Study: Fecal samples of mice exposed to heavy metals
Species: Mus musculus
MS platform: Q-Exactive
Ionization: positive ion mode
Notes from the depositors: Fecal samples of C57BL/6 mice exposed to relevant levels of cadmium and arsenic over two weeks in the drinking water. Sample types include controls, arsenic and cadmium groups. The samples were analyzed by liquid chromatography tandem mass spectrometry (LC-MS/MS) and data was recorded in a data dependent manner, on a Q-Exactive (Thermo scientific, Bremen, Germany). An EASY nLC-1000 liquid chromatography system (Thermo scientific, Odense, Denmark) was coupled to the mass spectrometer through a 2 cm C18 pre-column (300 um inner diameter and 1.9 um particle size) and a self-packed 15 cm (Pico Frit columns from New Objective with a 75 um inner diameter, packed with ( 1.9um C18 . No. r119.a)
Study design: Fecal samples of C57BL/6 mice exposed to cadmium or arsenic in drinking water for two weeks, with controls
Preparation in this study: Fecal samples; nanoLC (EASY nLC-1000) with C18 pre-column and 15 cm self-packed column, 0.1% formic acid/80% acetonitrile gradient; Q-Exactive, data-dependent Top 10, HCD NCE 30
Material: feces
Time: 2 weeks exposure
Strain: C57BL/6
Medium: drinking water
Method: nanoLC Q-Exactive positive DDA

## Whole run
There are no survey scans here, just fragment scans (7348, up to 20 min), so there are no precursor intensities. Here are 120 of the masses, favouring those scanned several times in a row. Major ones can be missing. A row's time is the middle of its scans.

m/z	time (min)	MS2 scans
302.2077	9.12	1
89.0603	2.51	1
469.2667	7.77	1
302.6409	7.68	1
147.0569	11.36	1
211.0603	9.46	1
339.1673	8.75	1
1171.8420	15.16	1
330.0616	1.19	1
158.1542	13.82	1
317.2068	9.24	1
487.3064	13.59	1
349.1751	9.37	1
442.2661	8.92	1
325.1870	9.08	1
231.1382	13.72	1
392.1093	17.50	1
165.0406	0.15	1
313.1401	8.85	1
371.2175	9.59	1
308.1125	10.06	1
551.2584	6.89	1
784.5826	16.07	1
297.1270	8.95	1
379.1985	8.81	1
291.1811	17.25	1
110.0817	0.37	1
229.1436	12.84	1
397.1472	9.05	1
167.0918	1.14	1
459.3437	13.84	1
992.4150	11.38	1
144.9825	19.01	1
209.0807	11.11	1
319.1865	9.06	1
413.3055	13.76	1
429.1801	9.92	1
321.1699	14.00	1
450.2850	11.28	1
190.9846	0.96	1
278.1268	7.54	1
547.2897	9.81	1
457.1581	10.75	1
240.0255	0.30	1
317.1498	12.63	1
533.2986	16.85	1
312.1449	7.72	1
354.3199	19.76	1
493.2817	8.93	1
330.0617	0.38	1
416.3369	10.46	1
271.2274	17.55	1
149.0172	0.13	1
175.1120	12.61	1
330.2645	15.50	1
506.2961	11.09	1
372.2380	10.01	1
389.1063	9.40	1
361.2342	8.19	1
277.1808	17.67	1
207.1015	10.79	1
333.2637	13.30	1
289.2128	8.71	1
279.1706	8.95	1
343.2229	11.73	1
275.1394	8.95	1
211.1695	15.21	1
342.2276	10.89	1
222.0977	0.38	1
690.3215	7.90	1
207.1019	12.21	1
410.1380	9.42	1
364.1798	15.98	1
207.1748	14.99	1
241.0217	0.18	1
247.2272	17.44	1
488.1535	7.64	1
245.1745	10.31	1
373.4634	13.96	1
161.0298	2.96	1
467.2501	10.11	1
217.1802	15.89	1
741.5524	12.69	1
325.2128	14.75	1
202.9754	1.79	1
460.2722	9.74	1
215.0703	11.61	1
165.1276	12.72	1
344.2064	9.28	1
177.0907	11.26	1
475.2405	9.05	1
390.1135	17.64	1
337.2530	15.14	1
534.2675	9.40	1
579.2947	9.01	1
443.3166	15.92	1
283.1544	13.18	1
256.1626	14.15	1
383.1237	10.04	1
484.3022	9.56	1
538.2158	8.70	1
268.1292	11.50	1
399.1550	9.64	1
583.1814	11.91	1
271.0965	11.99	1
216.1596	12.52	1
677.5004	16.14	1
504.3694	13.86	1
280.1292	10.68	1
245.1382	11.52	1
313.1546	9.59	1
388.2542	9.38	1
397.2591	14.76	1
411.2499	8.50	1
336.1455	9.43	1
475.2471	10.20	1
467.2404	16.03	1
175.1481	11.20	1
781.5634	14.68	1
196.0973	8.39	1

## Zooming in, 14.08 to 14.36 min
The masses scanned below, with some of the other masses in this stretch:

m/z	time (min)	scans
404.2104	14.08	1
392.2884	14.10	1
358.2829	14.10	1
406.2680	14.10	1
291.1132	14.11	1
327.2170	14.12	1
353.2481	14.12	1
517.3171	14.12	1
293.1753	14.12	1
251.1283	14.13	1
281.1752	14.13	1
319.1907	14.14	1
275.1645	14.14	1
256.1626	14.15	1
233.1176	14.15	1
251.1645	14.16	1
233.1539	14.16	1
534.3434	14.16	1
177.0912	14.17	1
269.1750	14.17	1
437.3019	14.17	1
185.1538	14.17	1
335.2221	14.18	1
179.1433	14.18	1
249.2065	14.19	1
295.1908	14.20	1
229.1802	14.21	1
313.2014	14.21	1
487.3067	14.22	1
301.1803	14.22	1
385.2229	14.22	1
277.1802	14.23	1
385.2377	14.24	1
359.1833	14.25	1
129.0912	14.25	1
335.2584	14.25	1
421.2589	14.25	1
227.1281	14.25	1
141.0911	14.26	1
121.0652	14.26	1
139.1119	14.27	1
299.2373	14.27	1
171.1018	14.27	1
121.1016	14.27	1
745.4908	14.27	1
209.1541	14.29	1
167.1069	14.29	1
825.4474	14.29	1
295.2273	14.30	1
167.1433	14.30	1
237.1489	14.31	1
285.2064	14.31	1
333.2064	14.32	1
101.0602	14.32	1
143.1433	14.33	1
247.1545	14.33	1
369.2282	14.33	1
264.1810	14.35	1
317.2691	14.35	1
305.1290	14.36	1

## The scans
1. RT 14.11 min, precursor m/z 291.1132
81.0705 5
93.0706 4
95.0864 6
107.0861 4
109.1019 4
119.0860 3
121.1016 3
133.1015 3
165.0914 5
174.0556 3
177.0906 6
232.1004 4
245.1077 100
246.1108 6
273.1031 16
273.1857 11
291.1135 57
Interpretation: Ion C18H15N2O2+, likely [M+H]+ of C18H14N2O2; structure open.
Peak assignments: 291.1135 = C18H15N2O2+ precursor; 273.1031 = C18H13N2O+ (H2O lost); 245.1077 = C17H13N2+ (CH2O2 lost); 93.0706 = C7H9+; 81.0705 = C6H9+

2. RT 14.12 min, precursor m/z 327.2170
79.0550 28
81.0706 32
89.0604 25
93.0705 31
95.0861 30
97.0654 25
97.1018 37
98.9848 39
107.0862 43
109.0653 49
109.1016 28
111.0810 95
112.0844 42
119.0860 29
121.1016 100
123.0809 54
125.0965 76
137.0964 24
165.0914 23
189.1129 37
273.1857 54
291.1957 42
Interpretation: Ion C18H31O5+, likely [M+H]+ of C18H30O5; structure open.
Peak assignments: 291.1957 = C18H27O3+ (2 H2O lost); 273.1857 = C18H25O2+ (3 H2O lost); 189.1129 = C9H17O4+; 165.0914 = C10H13O2+; 137.0964 = C9H13O+; 125.0965 = C8H13O+; 123.0809 = C8H11O+; 121.1016 = C9H13+; 119.0860 = C9H11+; 111.0810 = C7H11O+; 109.1016 = C8H13+; 109.0653 = C7H9O+; 107.0862 = C8H11+; 97.1018 = C7H13+; 97.0654 = C6H9O+; 95.0861 = C7H11+; 93.0705 = C7H9+; 81.0706 = C6H9+; 79.0550 = C6H7+

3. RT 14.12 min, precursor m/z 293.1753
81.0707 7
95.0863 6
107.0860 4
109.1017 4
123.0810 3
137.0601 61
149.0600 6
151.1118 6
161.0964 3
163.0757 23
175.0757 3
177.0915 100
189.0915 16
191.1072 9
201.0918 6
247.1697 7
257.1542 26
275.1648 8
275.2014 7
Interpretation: Ion C17H25O4+, likely [M+H]+ of C17H24O4; structure open.
Peak assignments: 275.1648 = C17H23O3+ (H2O lost); 257.1542 = C17H21O2+ (2 H2O lost); 247.1697 = C16H23O2+ (CH2O2 lost); 191.1072 = C12H15O2+; 189.0915 = C12H13O2+; 177.0915 = C11H13O2+; 163.0757 = C10H11O2+; 151.1118 = C10H15O+; 149.0600 = C9H9O2+; 137.0601 = C8H9O2+; 95.0863 = C7H11+; 81.0707 = C6H9+
Chance of each structure for C17H24O4 [M+H]+: Cc1cc(O)cc2c1OC(C)(CCCC(C)C(=O)O)CC2 22%; Cc1cc(O)cc2c1OC(C)(CCC=C(CO)CO)CC2 9%; none of these 69%

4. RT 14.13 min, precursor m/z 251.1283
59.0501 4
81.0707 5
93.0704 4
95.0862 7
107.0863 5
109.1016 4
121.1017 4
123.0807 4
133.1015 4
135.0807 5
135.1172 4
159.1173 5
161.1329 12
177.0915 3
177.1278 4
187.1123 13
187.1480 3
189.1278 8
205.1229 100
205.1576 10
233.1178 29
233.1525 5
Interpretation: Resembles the [M+H]+ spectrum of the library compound (CC(C(=O)O)=C1CCC2(C)CCC(O)C(C)C2C1=O, m/z 267.1591); the precursor differs by -CH4. (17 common, 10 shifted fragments) Likely C14H18O4, observed as [M+H]+. The formula is firmer than the structure.
Peak assignments: 233.1178 = C14H17O3+ (H2O lost); 205.1229 = C13H17O2+ (CH2O2 lost); 189.1278 = C13H17O+ (CH2O3 lost); 187.1123 = C13H15O+ (CH2O2 + H2O lost); 177.1278 = C12H17O+ (C2H2O3 lost); 161.1329 = C12H17+ (C2H2O4 lost); 159.1173 = C12H15+ (C2H4O4 lost); 135.1172 = C10H15+; 133.1015 = C10H13+; 123.0807 = C8H11O+; 121.1017 = C9H13+; 109.1016 = C8H13+; 107.0863 = C8H11+; 95.0862 = C7H11+; 93.0704 = C7H9+; 81.0707 = C6H9+

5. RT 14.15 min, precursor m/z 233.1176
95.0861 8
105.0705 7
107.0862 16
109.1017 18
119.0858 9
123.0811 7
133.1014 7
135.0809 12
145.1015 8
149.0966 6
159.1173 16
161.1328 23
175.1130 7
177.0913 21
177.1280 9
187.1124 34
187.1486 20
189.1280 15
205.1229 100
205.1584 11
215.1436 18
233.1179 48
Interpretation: Comes out with scan 4, and together they fit one molecule, C14H18O4, as [M+H]+ there and [M+H-H2O]+ here. The ion is then C14H17O3+.
Peak assignments: 233.1179 = C14H17O3+ precursor; 205.1229 = C13H17O2+ (CO lost); 189.1280 = C13H17O+ (CO2 lost); 187.1124 = C13H15O+ (CH2O2 lost); 177.1280 = C12H17O+ (C2O2 lost); 177.0913 = C11H13O2+ (C3H4O lost); 175.1130 = C12H15O+ (C2H2O2 lost); 161.1328 = C12H17+ (C2O3 lost); 159.1173 = C12H15+ (C2H2O3 lost); 149.0966 = C10H13O+ (C4H4O2 lost); 145.1015 = C11H13+ (C3H4O3 lost); 135.0809 = C9H11O+ (C5H6O2 lost); 133.1014 = C10H13+; 123.0811 = C8H11O+; 119.0858 = C9H11+; 109.1017 = C8H13+; 107.0862 = C8H11+; 105.0705 = C8H9+; 95.0861 = C7H11+

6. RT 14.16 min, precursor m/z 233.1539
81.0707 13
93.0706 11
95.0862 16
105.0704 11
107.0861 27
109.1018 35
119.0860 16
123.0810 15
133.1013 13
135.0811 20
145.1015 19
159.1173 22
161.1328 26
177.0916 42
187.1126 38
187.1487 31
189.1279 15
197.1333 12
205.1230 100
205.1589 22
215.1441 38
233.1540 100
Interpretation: Ion formula C15H21O2+; adduct and structure open.
Peak assignments: 233.1540 = C15H21O2+ precursor; 215.1441 = C15H19O+ (H2O lost); 205.1589 = C14H21O+ (CO lost); 205.1230 = C13H17O2+ (C2H4 lost); 197.1333 = C15H17+ (2 H2O lost); 189.1279 = C13H17O+ (C2H4O lost); 187.1487 = C14H19+ (CH2O2 lost); 187.1126 = C13H15O+ (C2H6O lost); 177.0916 = C11H13O2+ (C4H8 lost); 161.1328 = C12H17+ (C3H4O2 lost); 159.1173 = C12H15+ (C3H6O2 lost); 145.1015 = C11H13+ (C4H8O2 lost); 135.0811 = C9H11O+ (C6H10O lost); 133.1013 = C10H13+; 123.0810 = C8H11O+; 119.0860 = C9H11+; 109.1018 = C8H13+; 107.0861 = C8H11+; 105.0704 = C8H9+; 95.0862 = C7H11+; 93.0706 = C7H9+; 81.0707 = C6H9+

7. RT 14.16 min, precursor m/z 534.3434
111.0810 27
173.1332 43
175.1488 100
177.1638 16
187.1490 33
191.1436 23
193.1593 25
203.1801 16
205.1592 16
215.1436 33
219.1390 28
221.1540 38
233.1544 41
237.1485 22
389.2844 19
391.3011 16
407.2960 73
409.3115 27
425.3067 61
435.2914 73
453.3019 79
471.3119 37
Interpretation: Ion C30H48NO7+, likely [M+NH4]+ of C30H44O7; structure open.
Peak assignments: 471.3119 = C29H43O5+ (CH5NO2 lost); 453.3019 = C29H41O4+; 435.2914 = C29H39O3+; 425.3067 = C28H41O3+; 409.3115 = C28H41O2+; 407.2960 = C28H39O2+; 391.3011 = C28H39O+; 389.2844 = C28H37O+; 237.1485 = C14H21O3+; 233.1544 = C15H21O2+; 221.1540 = C14H21O2+; 219.1390 = C14H19O2+; 215.1436 = C15H19O+; 205.1592 = C14H21O+; 203.1801 = C15H23+; 193.1593 = C13H21O+; 191.1436 = C13H19O+; 187.1490 = C14H19+; 177.1638 = C13H21+; 175.1488 = C13H19+; 173.1332 = C13H17+; 111.0810 = C7H11O+

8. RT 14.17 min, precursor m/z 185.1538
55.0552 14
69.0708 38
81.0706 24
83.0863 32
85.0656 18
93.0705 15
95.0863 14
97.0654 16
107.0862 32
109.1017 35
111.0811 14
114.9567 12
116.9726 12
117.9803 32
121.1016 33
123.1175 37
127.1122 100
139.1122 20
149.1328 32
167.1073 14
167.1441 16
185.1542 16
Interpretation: Ion C11H21O2+, likely [M+H]+ of C11H20O2; structure open.
Peak assignments: 185.1542 = C11H21O2+ precursor; 167.1441 = C11H19O+ (H2O lost); 149.1328 = C11H17+ (2 H2O lost); 139.1122 = C9H15O+ (C2H6O lost); 127.1122 = C8H15O+ (C3H6O lost); 123.1175 = C9H15+ (C2H6O2 lost); 121.1016 = C9H13+; 111.0811 = C7H11O+ (C4H10O lost); 109.1017 = C8H13+ (C3H8O2 lost); 107.0862 = C8H11+; 97.0654 = C6H9O+ (C5H12O lost); 95.0863 = C7H11+ (C4H10O2 lost); 93.0705 = C7H9+; 85.0656 = C5H9O+; 83.0863 = C6H11+; 81.0706 = C6H9+; 69.0708 = C5H9+; 55.0552 = C4H7+

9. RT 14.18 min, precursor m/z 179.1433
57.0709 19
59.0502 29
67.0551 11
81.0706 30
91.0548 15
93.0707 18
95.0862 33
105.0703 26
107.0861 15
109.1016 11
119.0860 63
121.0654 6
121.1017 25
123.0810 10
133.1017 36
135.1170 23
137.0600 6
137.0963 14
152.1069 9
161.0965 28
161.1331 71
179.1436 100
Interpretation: Ion formula C12H19O+; adduct and structure open.
Peak assignments: 179.1436 = C12H19O+ precursor; 161.1331 = C12H17+ (H2O lost); 137.0963 = C9H13O+ (C3H6 lost); 135.1170 = C10H15+ (C2H4O lost); 133.1017 = C10H13+ (C2H6O lost); 123.0810 = C8H11O+ (C4H8 lost); 121.1017 = C9H13+ (C3H6O lost); 121.0654 = C8H9O+ (C4H10 lost); 119.0860 = C9H11+ (C3H8O lost); 109.1016 = C8H13+ (C4H6O lost); 107.0861 = C8H11+ (C4H8O lost); 105.0703 = C8H9+ (C4H10O lost); 95.0862 = C7H11+ (C5H8O lost); 93.0707 = C7H9+ (C5H10O lost); 91.0548 = C7H7+ (C5H12O lost); 81.0706 = C6H9+ (C6H10O lost); 67.0551 = C5H7+; 59.0502 = C3H7O+; 57.0709 = C4H9+

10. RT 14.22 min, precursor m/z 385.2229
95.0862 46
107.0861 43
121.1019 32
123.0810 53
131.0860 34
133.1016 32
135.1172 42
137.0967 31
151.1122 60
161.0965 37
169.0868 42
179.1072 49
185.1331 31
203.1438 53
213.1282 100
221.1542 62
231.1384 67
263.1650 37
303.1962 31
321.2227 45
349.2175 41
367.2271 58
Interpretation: Ion C20H33O7+, likely [M+H]+ of C20H32O7; structure open.
Peak assignments: 303.1962 = C19H27O3+; 263.1650 = C16H23O3+; 221.1542 = C14H21O2+; 203.1438 = C14H19O+; 185.1331 = C14H17+; 179.1072 = C11H15O2+; 169.0868 = C9H13O3+; 161.0965 = C11H13O+; 151.1122 = C10H15O+; 137.0967 = C9H13O+; 135.1172 = C10H15+; 133.1016 = C10H13+; 131.0860 = C10H11+; 123.0810 = C8H11O+; 121.1019 = C9H13+; 107.0861 = C8H11+; 95.0862 = C7H11+

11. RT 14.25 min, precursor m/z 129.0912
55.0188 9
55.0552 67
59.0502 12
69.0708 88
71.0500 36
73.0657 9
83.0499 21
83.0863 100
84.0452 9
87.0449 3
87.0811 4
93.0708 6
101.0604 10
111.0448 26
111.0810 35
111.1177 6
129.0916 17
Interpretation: Ion C7H13O2+, likely [M+H]+ of C7H12O2; structure open.
Peak assignments: 129.0916 = C7H13O2+ precursor; 111.0810 = C7H11O+ (H2O lost); 101.0604 = C5H9O2+ (C2H4 lost); 93.0708 = C7H9+ (2 H2O lost); 83.0863 = C6H11+ (CH2O2 lost); 83.0499 = C5H7O+ (C2H6O lost); 73.0657 = C4H9O+ (C3H4O lost); 71.0500 = C4H7O+ (C3H6O lost); 69.0708 = C5H9+ (C2H4O2 lost); 59.0502 = C3H7O+ (C4H6O lost); 55.0552 = C4H7+ (C3H6O2 lost); 55.0188 = C3H3O+ (C4H10O lost)

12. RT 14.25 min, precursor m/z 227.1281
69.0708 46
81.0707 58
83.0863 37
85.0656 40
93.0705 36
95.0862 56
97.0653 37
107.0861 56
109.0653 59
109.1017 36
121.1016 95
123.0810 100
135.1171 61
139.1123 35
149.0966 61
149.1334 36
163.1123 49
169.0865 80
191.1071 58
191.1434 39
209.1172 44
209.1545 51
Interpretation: Ion formula C12H19O4+; adduct and structure open.
Peak assignments: 209.1172 = C12H17O3+ (H2O lost); 191.1071 = C12H15O2+ (2 H2O lost); 169.0865 = C9H13O3+ (C3H6O lost); 163.1123 = C11H15O+ (CH2O2 + H2O lost); 149.1334 = C11H17+ (CH2O4 lost); 149.0966 = C10H13O+ (C2H6O3 lost); 139.1123 = C9H15O+ (C3H4O3 lost); 135.1171 = C10H15+ (C2H4O4 lost); 123.0810 = C8H11O+; 121.1016 = C9H13+; 109.1017 = C8H13+; 109.0653 = C7H9O+; 107.0861 = C8H11+; 97.0653 = C6H9O+; 95.0862 = C7H11+; 93.0705 = C7H9+; 85.0656 = C5H9O+; 83.0863 = C6H11+; 81.0707 = C6H9+; 69.0708 = C5H9+

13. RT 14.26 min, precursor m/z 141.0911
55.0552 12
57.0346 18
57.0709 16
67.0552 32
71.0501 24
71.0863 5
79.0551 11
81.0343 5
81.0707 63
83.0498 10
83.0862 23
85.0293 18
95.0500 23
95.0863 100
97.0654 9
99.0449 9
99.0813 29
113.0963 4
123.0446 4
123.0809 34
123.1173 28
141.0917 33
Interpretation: Ion formula C8H13O2+; adduct and structure open.
Peak assignments: 141.0917 = C8H13O2+ precursor; 123.0809 = C8H11O+ (H2O lost); 99.0813 = C6H11O+ (C2H2O lost); 99.0449 = C5H7O2+ (C3H6 lost); 97.0654 = C6H9O+ (C2H4O lost); 95.0863 = C7H11+ (CH2O2 lost); 95.0500 = C6H7O+ (C2H6O lost); 85.0293 = C4H5O2+ (C4H8 lost); 83.0862 = C6H11+ (C2H2O2 lost); 83.0498 = C5H7O+ (C3H6O lost); 81.0707 = C6H9+ (C2H4O2 lost); 81.0343 = C5H5O+ (C3H8O lost); 79.0551 = C6H7+ (C2H6O2 lost); 71.0863 = C5H11+ (C3H2O2 lost); 71.0501 = C4H7O+ (C4H6O lost); 67.0552 = C5H7+ (C3H6O2 lost); 57.0709 = C4H9+ (C4H4O2 lost); 57.0346 = C3H5O+ (C5H8O lost); 55.0552 = C4H7+ (C4H6O2 lost)

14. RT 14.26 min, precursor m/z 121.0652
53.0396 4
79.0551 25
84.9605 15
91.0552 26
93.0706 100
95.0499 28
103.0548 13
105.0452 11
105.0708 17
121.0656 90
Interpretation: Ion formula C8H9O+; adduct and structure open.
Peak assignments: 121.0656 = C8H9O+ precursor; 103.0548 = C8H7+ (H2O lost); 95.0499 = C6H7O+ (C2H2 lost); 93.0706 = C7H9+ (CO lost); 91.0552 = C7H7+ (CH2O lost); 79.0551 = C6H7+ (C2H2O lost)

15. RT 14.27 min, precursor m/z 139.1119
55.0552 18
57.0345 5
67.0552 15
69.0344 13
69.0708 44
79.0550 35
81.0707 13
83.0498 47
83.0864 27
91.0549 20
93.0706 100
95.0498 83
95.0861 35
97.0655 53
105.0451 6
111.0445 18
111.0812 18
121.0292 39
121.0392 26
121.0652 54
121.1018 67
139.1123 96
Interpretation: Ion formula C9H15O+; adduct and structure open. Possibly formed in the source.
Peak assignments: 139.1123 = C9H15O+ precursor; 121.1018 = C9H13+ (H2O lost); 111.0812 = C7H11O+ (C2H4 lost); 97.0655 = C6H9O+ (C3H6 lost); 95.0861 = C7H11+ (C2H4O lost); 95.0498 = C6H7O+ (C3H8 lost); 93.0706 = C7H9+ (C2H6O lost); 91.0549 = C7H7+; 83.0864 = C6H11+ (C3H4O lost); 83.0498 = C5H7O+ (C4H8 lost); 81.0707 = C6H9+ (C3H6O lost); 79.0550 = C6H7+ (C3H8O lost); 69.0708 = C5H9+ (C4H6O lost); 69.0344 = C4H5O+ (C5H10 lost); 67.0552 = C5H7+ (C4H8O lost); 57.0345 = C3H5O+ (C6H10 lost); 55.0552 = C4H7+ (C5H8O lost)

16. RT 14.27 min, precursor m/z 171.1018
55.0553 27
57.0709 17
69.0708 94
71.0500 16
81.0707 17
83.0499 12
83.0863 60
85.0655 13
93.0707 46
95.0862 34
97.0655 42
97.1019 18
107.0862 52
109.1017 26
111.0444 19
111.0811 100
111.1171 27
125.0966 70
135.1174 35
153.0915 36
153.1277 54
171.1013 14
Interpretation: Ion C9H15O3+, likely [M+H]+ of C9H14O3; structure open.
Peak assignments: 171.1013 = C9H15O3+ precursor; 153.0915 = C9H13O2+ (H2O lost); 125.0966 = C8H13O+ (CH2O2 lost); 111.0811 = C7H11O+ (C2H4O2 lost); 111.0444 = C6H7O2+ (C3H8O lost); 109.1017 = C8H13+ (CH2O3 lost); 107.0862 = C8H11+ (CH2O2 + H2O lost); 97.1019 = C7H13+ (C2H2O3 lost); 97.0655 = C6H9O+ (C3H6O2 lost); 95.0862 = C7H11+ (C2H4O3 lost); 93.0707 = C7H9+ (C2H6O3 lost); 85.0655 = C5H9O+ (C4H6O2 lost); 83.0863 = C6H11+ (C3H4O3 lost); 83.0499 = C5H7O+ (C4H8O2 lost); 81.0707 = C6H9+ (C3H6O3 lost); 71.0500 = C4H7O+; 69.0708 = C5H9+; 57.0709 = C4H9+; 55.0553 = C4H7+
Chance of each structure for C9H14O3 [M+H]+: 4-hydroxybut-2-enyl 2-methylbut-2-enoate, CC=C(C)C(=O)OCC=CCO 18%; [(Z)-hex-2-enyl] 2-oxopropanoate, CCCC=CCOC(=O)C(C)=O 4%; none of these 78%

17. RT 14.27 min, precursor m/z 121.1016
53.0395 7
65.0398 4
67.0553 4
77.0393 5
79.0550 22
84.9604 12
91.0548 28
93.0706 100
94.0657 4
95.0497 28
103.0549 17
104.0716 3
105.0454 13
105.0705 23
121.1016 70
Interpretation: Ion formula C9H13+; adduct and structure open.
Peak assignments: 121.1016 = C9H13+ precursor; 105.0705 = C8H9+ (CH4 lost); 93.0706 = C7H9+ (C2H4 lost); 91.0548 = C7H7+ (C2H6 lost); 79.0550 = C6H7+ (C3H6 lost); 77.0393 = C6H5+ (C3H8 lost); 65.0398 = C5H5+ (C4H8 lost); 53.0395 = C4H5+ (C5H8 lost)
Chance of each structure for C9H14O [M+H-H2O]+: 2-methylocta-3,5,7-trien-2-ol, C=CC=CC=CC(C)(C)O 6%; nona-3,5,7-trien-2-ol, CC=CC=CC=CC(C)O 6%; 2,6-dimethylhept-5-en-3-yn-2-ol, CC(C)=CC#CC(C)(C)O 4%; none of these 84%

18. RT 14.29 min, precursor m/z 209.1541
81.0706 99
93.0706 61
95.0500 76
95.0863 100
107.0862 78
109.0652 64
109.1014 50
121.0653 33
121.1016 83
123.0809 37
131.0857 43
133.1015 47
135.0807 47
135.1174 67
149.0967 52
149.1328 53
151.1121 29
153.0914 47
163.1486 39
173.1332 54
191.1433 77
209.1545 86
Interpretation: Ion formula C13H21O2+; adduct and structure open.
Peak assignments: 209.1545 = C13H21O2+ precursor; 191.1433 = C13H19O+ (H2O lost); 173.1332 = C13H17+ (2 H2O lost); 163.1486 = C12H19+ (CH2O2 lost); 153.0914 = C9H13O2+ (C4H8 lost); 151.1121 = C10H15O+ (C3H6O lost); 149.1328 = C11H17+ (C2H4O2 lost); 149.0967 = C10H13O+ (C3H8O lost); 135.1174 = C10H15+ (C3H6O2 lost); 135.0807 = C9H11O+ (C4H10O lost); 133.1015 = C10H13+ (C3H8O2 lost); 131.0857 = C10H11+; 123.0809 = C8H11O+ (C5H10O lost); 121.1016 = C9H13+ (C4H8O2 lost); 121.0653 = C8H9O+ (C5H12O lost); 109.1014 = C8H13+; 109.0652 = C7H9O+; 107.0862 = C8H11+; 95.0863 = C7H11+; 95.0500 = C6H7O+; 93.0706 = C7H9+; 81.0706 = C6H9+

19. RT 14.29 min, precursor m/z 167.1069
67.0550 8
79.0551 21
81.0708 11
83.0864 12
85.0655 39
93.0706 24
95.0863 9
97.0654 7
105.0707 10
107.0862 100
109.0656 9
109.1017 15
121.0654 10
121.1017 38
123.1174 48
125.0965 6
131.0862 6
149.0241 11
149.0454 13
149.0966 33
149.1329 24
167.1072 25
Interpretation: Ion formula C10H15O2+; adduct and structure open.
Peak assignments: 167.1072 = C10H15O2+ precursor; 149.0966 = C10H13O+ (H2O lost); 131.0862 = C10H11+ (2 H2O lost); 125.0965 = C8H13O+ (C2H2O lost); 123.1174 = C9H15+ (CO2 lost); 121.1017 = C9H13+ (CH2O2 lost); 121.0654 = C8H9O+ (C2H6O lost); 109.1017 = C8H13+ (C2H2O2 lost); 109.0656 = C7H9O+ (C3H6O lost); 107.0862 = C8H11+ (C2H4O2 lost); 105.0707 = C8H9+ (C2H6O2 lost); 97.0654 = C6H9O+ (C4H6O lost); 95.0863 = C7H11+ (C3H4O2 lost); 93.0706 = C7H9+ (C3H6O2 lost); 85.0655 = C5H9O+ (C5H6O lost); 83.0864 = C6H11+ (C4H4O2 lost); 81.0708 = C6H9+ (C4H6O2 lost); 79.0551 = C6H7+ (C4H8O2 lost); 67.0550 = C5H7+

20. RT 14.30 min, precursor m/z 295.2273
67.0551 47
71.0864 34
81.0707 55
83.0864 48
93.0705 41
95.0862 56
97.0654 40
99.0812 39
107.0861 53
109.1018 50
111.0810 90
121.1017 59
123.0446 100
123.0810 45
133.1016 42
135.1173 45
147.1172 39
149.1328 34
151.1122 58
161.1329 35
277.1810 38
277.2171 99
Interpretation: Ion formula C18H31O3+; adduct and structure open.
Peak assignments: 277.2171 = C18H29O2+ (H2O lost); 161.1329 = C12H17+; 151.1122 = C10H15O+; 149.1328 = C11H17+; 147.1172 = C11H15+; 135.1173 = C10H15+; 133.1016 = C10H13+; 123.0810 = C8H11O+; 123.0446 = C7H7O2+; 121.1017 = C9H13+; 111.0810 = C7H11O+; 109.1018 = C8H13+; 107.0861 = C8H11+; 99.0812 = C6H11O+; 97.0654 = C6H9O+; 95.0862 = C7H11+; 93.0705 = C7H9+; 83.0864 = C6H11+; 81.0707 = C6H9+; 71.0864 = C5H11+; 67.0551 = C5H7+

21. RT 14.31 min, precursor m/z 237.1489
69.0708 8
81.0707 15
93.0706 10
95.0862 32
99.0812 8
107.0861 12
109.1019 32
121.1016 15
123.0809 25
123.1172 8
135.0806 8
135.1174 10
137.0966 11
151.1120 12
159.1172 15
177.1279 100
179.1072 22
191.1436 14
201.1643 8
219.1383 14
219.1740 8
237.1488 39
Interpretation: Ion formula C14H21O3+; adduct and structure open.
Peak assignments: 237.1488 = C14H21O3+ precursor; 219.1383 = C14H19O2+ (H2O lost); 191.1436 = C13H19O+ (CH2O2 lost); 179.1072 = C11H15O2+ (C3H6O lost); 177.1279 = C12H17O+ (C2H4O2 lost); 159.1172 = C12H15+ (C2H6O3 lost); 151.1120 = C10H15O+ (C4H6O2 lost); 137.0966 = C9H13O+; 135.1174 = C10H15+; 135.0806 = C9H11O+; 123.1172 = C9H15+; 123.0809 = C8H11O+; 121.1016 = C9H13+; 109.1019 = C8H13+; 107.0861 = C8H11+; 99.0812 = C6H11O+; 95.0862 = C7H11+; 93.0706 = C7H9+; 81.0707 = C6H9+; 69.0708 = C5H9+

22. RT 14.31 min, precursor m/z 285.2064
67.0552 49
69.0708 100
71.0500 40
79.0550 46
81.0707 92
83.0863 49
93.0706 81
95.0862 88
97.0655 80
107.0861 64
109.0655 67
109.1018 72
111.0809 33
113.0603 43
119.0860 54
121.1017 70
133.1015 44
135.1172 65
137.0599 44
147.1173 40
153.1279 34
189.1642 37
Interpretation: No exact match. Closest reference: Nephrosteranic acid, CCCCCCCCCCCC1OC(=O)C(C)C1C(=O)O ([M+H]+ 299.2217), shifted by -14.0157 (-CH2). 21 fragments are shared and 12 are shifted. So [M+H]+ of C16H28O4. The scaffold is a hypothesis.
Peak assignments: 189.1642 = C14H21+; 147.1173 = C11H15+; 137.0599 = C8H9O2+; 135.1172 = C10H15+; 133.1015 = C10H13+; 121.1017 = C9H13+; 119.0860 = C9H11+; 111.0809 = C7H11O+; 109.1018 = C8H13+; 109.0655 = C7H9O+; 107.0861 = C8H11+; 97.0655 = C6H9O+; 95.0862 = C7H11+; 93.0706 = C7H9+; 83.0863 = C6H11+; 81.0707 = C6H9+; 79.0550 = C6H7+; 69.0708 = C5H9+; 67.0552 = C5H7+

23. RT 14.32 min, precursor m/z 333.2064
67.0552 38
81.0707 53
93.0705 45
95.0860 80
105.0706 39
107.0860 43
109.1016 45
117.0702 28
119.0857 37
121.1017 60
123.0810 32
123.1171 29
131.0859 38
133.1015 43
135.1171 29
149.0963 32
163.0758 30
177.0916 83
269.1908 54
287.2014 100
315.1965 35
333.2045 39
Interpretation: Ion formula C20H29O4+; adduct and structure open.
Peak assignments: 333.2045 = C20H29O4+ precursor; 315.1965 = C20H27O3+ (H2O lost); 287.2014 = C19H27O2+ (CH2O2 lost); 269.1908 = C19H25O+ (CH2O2 + H2O lost); 177.0916 = C11H13O2+; 163.0758 = C10H11O2+; 149.0963 = C10H13O+; 135.1171 = C10H15+; 133.1015 = C10H13+; 131.0859 = C10H11+; 123.1171 = C9H15+; 123.0810 = C8H11O+; 121.1017 = C9H13+; 119.0857 = C9H11+; 117.0702 = C9H9+; 109.1016 = C8H13+; 107.0860 = C8H11+; 105.0706 = C8H9+; 95.0860 = C7H11+; 93.0705 = C7H9+; 81.0707 = C6H9+; 67.0552 = C5H7+

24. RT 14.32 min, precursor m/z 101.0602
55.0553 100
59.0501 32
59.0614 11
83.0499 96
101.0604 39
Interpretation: Ion C5H9O2+, likely [M+H]+ of C5H8O2; structure open. Class: Lactones.
Peak assignments: 101.0604 = C5H9O2+ precursor; 83.0499 = C5H7O+ (H2O lost); 59.0501 = C3H7O+ (C2H2O lost); 55.0553 = C4H7+ (CH2O2 lost)
Chance of each structure for C5H8O2 [M+H]+: Gamma-Valerolactone, CC1CCC(=O)O1 27%; 4-ethyloxetan-2-one, CCC1CC(=O)O1 4%; 5-valerolactone, O=C1CCCCO1 4%; pent-2-enoic acid, CCC=CC(=O)O 4%; none of these 61%

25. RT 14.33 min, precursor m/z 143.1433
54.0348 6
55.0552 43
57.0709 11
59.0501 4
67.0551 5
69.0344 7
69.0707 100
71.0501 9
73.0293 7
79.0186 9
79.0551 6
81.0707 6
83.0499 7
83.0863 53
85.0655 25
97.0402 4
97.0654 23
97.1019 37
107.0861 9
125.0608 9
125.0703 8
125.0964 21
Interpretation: Ion C9H19O+, likely [M+H]+ of C9H18O; structure open.
Peak assignments: 97.1019 = C7H13+ (C2H6O lost); 85.0655 = C5H9O+ (C4H10 lost); 83.0863 = C6H11+ (C3H8O lost); 81.0707 = C6H9+; 71.0501 = C4H7O+ (C5H12 lost); 69.0707 = C5H9+ (C4H10O lost); 67.0551 = C5H7+; 59.0501 = C3H7O+ (C6H12 lost); 57.0709 = C4H9+ (C5H10O lost); 55.0552 = C4H7+ (C5H12O lost)

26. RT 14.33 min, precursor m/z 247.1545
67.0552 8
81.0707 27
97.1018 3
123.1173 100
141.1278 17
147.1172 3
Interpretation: Ion C12H23O5+, likely [M+H]+ of C12H22O5; structure open.
Peak assignments: 141.1278 = C9H17O+; 123.1173 = C9H15+; 81.0707 = C6H9+; 67.0552 = C5H7+

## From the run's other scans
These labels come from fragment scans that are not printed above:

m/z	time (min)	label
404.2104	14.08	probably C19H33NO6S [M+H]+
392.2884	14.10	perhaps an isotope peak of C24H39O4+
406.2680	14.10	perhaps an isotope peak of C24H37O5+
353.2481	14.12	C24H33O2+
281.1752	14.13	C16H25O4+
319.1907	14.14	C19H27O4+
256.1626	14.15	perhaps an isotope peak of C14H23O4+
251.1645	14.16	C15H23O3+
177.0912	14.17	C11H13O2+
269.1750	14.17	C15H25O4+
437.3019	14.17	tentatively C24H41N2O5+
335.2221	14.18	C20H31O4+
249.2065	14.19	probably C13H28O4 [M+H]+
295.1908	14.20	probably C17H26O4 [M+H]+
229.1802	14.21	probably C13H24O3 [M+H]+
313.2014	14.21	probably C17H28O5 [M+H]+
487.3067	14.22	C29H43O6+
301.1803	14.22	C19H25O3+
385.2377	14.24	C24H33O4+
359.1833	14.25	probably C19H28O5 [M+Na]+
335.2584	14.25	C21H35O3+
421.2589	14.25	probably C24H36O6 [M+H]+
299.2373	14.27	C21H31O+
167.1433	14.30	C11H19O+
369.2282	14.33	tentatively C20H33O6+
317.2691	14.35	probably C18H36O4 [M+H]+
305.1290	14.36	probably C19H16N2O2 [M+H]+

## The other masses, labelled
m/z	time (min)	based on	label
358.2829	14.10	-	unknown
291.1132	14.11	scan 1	probably C18H14N2O2 [M+H]+
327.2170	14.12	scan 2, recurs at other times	probably C18H30O5 [M+H]+ (perhaps background, or a peak's tail)
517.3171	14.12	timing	probably [M+H]+ of the molecule that gives 534.3434 (C30H44O7)
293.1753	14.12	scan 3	probably C17H24O4 [M+H]+
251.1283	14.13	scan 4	probably C14H18O4 [M+H]+
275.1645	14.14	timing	probably [M+H-H2O]+ of the molecule that gives 293.1753 (C17H24O4)
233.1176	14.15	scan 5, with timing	probably [M+H-H2O]+ of the molecule that gives 251.1283 (C14H18O4)
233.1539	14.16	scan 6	C15H21O2+
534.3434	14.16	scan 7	probably C30H44O7 [M+NH4]+
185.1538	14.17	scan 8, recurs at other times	probably C11H20O2 [M+H]+ (perhaps background, or a peak's tail)
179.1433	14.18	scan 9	C12H19O+
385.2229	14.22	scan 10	probably C20H32O7 [M+H]+
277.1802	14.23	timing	probably [M+H-2H2O]+ of the molecule that gives 313.2014 (C17H28O5)
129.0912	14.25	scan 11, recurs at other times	probably C7H12O2 [M+H]+ (perhaps background, or a peak's tail)
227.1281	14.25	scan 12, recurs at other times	C12H19O4+ (perhaps background, or a peak's tail)
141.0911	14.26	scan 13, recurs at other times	C8H13O2+ (perhaps background, or a peak's tail)
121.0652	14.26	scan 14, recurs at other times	C8H9O+ (perhaps background, or a peak's tail)
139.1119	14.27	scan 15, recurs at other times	C9H15O+ (perhaps background, or a peak's tail)
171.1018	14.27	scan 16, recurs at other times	probably C9H14O3 [M+H]+ (perhaps background, or a peak's tail)
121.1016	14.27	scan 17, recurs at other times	C9H13+ (perhaps background, or a peak's tail)
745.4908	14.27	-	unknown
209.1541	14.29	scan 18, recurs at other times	C13H21O2+ (perhaps background, or a peak's tail)
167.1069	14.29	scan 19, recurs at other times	C10H15O2+ (perhaps background, or a peak's tail)
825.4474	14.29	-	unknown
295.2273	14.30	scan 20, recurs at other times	C18H31O3+ (perhaps background, or a peak's tail)
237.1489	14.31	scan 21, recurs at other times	C14H21O3+ (perhaps background, or a peak's tail)
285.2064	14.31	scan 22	probably C16H28O4 [M+H]+
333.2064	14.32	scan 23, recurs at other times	C20H29O4+ (perhaps background, or a peak's tail)
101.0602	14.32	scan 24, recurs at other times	probably C5H8O2 [M+H]+ (perhaps background, or a peak's tail)
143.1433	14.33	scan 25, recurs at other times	probably C9H18O [M+H]+ (perhaps background, or a peak's tail)
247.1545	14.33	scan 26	probably C12H22O5 [M+H]+
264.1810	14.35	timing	probably [M+NH4]+ of the molecule that gives 247.1545 (C12H22O5)

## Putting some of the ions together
- At 14.12 min, 2 masses probably come from one molecule, C17H24O4: 293.1753 [M+H]+ and 275.1645 [M+H-H2O]+.
- At 14.13 min, 2 masses probably come from one molecule, C14H18O4: 251.1283 [M+H]+ and 233.1176 [M+H-H2O]+.
- At 14.16 min, 2 masses probably come from one molecule, C30H44O7: 534.3434 [M+NH4]+ and 517.3171 [M+H]+.
- At 14.21 min, 2 masses probably come from one molecule, C17H28O5: 313.2014 [M+H]+ and 277.1802 [M+H-2H2O]+.
- At 14.33 min, 2 masses probably come from one molecule, C12H22O5: 247.1545 [M+H]+ and 264.1810 [M+NH4]+.